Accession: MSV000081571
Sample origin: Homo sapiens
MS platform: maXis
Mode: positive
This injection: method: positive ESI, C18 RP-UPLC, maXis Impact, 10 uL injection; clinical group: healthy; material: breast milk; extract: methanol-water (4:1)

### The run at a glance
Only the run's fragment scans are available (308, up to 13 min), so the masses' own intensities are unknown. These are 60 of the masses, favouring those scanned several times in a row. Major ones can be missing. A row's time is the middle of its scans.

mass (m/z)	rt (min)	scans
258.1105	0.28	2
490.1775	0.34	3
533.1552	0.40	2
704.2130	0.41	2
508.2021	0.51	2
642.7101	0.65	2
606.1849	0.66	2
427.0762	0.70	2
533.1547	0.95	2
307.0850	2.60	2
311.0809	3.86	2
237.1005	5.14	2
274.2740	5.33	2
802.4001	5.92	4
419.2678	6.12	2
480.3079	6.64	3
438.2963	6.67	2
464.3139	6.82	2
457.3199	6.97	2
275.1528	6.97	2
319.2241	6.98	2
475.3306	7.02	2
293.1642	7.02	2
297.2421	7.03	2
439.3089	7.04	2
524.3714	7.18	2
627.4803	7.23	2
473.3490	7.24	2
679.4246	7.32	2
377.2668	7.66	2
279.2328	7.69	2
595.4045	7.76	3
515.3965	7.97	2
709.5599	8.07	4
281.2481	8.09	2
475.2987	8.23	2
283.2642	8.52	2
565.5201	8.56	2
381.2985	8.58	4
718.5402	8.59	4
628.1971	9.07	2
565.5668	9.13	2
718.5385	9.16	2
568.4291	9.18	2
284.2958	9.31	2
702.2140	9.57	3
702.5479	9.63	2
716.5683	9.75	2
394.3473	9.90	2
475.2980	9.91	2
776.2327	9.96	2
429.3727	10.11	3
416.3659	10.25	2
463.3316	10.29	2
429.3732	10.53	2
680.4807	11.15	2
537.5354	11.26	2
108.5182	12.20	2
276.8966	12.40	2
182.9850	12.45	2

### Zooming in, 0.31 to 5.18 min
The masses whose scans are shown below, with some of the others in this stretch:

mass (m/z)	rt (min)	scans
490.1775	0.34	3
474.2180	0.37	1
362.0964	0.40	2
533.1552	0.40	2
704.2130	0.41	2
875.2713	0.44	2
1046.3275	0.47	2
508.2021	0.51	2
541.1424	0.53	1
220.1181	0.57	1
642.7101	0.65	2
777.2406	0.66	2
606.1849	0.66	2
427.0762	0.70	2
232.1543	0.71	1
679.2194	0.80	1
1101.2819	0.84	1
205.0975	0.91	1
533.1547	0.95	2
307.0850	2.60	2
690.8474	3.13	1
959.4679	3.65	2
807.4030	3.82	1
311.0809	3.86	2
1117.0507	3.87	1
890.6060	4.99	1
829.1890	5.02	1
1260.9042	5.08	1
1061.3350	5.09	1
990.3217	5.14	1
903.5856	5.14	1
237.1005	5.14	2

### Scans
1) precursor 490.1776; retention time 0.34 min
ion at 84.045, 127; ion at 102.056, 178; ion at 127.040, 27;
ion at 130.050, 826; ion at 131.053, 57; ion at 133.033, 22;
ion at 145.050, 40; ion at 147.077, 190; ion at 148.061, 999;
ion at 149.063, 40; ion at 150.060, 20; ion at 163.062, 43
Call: Reads as magnesium adduct ion (MgC17H30N4O11+). (p = 0.56)

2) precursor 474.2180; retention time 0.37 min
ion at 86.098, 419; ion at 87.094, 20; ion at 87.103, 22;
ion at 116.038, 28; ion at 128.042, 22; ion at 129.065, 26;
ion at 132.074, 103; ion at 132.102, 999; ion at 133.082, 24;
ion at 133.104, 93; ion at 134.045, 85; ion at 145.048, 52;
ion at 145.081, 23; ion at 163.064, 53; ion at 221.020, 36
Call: Ion formula probably C18H36NO13+. This ion alone may not settle the call. (p = 0.52).
Peaks: 86.098 C5H12N+; 132.102 C6H14NO2+; 134.045 C4H8NO4+

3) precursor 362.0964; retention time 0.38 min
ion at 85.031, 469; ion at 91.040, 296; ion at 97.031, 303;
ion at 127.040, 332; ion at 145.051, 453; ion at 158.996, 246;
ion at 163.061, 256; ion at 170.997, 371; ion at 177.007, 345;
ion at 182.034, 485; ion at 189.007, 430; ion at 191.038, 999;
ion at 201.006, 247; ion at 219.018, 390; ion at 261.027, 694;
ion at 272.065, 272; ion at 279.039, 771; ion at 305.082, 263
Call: Neutral losses: C6H12O6 to 182.034. By mass alone: 127.040 C6H7O3+, 91.040 C3H7O3+.

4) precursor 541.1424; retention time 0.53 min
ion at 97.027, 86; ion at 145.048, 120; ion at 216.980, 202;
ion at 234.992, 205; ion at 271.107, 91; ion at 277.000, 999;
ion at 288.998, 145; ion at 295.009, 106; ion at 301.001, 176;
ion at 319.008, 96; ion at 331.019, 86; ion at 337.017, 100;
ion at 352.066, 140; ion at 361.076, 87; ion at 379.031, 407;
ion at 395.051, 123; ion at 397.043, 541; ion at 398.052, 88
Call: Ion formula probably C22H29N4O8S2+. This ion alone may not settle the call. (p = 0.55).
Peaks: 216.980 C7H5O6S+; 234.992 C7H7O7S+; 271.107 C11H19N4S2+; 301.001 C15H9O3S2+; 331.019 C10H11N4O5S2+; 337.017 C10H13N2O7S2+; 395.051 C15H15N4O5S2+ (C7H14O3 lost); 397.043 C17H17O7S2+ (C5H12N4O lost); 398.052 C20H16NO4S2+

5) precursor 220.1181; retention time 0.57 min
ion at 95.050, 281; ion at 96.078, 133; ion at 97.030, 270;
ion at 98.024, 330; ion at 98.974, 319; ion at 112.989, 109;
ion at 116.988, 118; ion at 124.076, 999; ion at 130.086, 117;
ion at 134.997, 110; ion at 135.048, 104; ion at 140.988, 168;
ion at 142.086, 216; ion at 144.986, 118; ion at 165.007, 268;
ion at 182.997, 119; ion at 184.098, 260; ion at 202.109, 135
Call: [M+H]+ of C9H17NO5; best candidate, uncertain: pantothenic acid, CC(C)(CO)C(O)C(=O)NCCC(=O)O.

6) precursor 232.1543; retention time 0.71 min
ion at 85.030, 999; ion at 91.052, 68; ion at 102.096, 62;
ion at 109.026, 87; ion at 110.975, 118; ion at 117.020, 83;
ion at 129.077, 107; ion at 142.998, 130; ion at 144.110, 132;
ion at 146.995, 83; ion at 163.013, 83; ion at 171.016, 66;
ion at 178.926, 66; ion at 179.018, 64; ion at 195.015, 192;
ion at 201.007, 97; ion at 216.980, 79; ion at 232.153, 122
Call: The ion is C11H22NO4+. This scan alone may not settle the call.

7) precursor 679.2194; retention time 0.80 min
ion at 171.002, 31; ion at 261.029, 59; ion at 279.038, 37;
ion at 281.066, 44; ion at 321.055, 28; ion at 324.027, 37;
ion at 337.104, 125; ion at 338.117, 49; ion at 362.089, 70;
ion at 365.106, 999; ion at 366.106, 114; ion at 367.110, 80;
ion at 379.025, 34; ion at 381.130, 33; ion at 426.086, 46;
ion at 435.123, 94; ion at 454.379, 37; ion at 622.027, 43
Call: Formula candidates: C27H39N2O18+, score 0.67. If C27H39N2O18+: fragment formulas: 366.106 C13H20NO11+, 365.106 C9H21N2O13+, 362.089 C17H16NO8+, 281.066 C13H13O7+.

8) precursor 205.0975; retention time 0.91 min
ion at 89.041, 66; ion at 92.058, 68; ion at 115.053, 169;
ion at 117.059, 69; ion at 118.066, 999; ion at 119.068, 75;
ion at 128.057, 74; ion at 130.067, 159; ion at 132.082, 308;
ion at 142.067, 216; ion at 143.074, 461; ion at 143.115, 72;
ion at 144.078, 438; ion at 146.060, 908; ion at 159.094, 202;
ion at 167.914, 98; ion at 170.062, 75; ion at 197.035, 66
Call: C11H13N2O2+; most likely C11H12N2O2 as [M+H]+. No structure assigned. This scan alone may not settle the call. (p = 0.92).
Peaks: 118.066 C8H8N+ (C3H5NO2 lost); 130.067 C9H8N+ (C2H5NO2 lost); 132.082 C9H10N+ (C2H3NO2 lost); 142.067 C10H8N+ (CH5NO2 lost); 143.074 C10H9N+•; 146.060 C9H8NO+ (C2H5NO lost)

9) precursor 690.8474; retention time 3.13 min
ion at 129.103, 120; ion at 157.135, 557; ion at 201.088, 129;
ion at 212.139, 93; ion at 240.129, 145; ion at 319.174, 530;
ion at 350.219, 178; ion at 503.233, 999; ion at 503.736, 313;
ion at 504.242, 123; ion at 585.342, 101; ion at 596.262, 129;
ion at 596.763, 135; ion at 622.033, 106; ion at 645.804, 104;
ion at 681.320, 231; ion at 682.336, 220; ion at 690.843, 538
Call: By mass alone: 157.135 C8H17N2O+, 129.103 C6H13N2O+.

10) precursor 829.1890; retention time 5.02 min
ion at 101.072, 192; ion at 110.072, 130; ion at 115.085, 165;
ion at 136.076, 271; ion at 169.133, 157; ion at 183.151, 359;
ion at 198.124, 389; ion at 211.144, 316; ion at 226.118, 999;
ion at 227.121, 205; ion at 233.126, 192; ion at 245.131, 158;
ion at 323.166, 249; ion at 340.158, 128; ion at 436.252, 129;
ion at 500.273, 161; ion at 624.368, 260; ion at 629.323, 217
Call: By mass alone: 110.072 C5H8N3+, 101.072 C4H9N2O+.

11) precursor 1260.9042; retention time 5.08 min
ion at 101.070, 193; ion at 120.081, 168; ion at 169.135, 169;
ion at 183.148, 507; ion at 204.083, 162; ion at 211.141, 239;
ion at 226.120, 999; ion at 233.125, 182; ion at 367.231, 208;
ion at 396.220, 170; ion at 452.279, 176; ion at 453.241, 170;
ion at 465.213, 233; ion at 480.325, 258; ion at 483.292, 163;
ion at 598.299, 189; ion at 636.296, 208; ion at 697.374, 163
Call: By mass alone: 169.135 C9H17N2O+, 120.081 C8H10N+.

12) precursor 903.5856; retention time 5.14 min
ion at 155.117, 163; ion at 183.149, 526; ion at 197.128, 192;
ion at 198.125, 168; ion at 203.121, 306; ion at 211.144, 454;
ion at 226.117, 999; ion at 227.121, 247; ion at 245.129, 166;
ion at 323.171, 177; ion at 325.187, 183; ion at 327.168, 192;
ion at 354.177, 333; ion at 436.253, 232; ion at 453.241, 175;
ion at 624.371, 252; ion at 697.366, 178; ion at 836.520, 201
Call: No confident match or formula.

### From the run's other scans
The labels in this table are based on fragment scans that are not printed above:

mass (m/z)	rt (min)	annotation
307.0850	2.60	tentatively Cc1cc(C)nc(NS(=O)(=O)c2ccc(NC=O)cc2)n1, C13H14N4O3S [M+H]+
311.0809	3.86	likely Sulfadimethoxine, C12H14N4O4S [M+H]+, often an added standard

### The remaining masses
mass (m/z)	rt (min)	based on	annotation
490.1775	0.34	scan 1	probably a magnesium adduct ion
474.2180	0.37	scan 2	tentatively C18H36NO13+
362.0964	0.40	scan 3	not assigned
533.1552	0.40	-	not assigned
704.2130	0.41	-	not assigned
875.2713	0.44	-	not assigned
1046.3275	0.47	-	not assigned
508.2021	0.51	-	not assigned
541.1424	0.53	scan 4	tentatively C22H29N4O8S2+
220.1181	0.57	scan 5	tentatively pantothenic acid, C9H17NO5 [M+H]+
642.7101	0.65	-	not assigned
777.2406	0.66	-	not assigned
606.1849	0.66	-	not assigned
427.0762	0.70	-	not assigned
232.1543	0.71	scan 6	probably C11H22NO4+
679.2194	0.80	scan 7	not assigned
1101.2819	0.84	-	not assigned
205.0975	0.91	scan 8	probably C11H12N2O2 [M+H]+
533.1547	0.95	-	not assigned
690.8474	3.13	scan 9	not assigned
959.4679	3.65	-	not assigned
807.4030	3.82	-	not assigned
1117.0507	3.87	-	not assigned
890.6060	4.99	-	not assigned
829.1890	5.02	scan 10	not assigned
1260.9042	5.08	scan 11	not assigned
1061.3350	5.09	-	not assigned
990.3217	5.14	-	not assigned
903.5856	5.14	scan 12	not assigned
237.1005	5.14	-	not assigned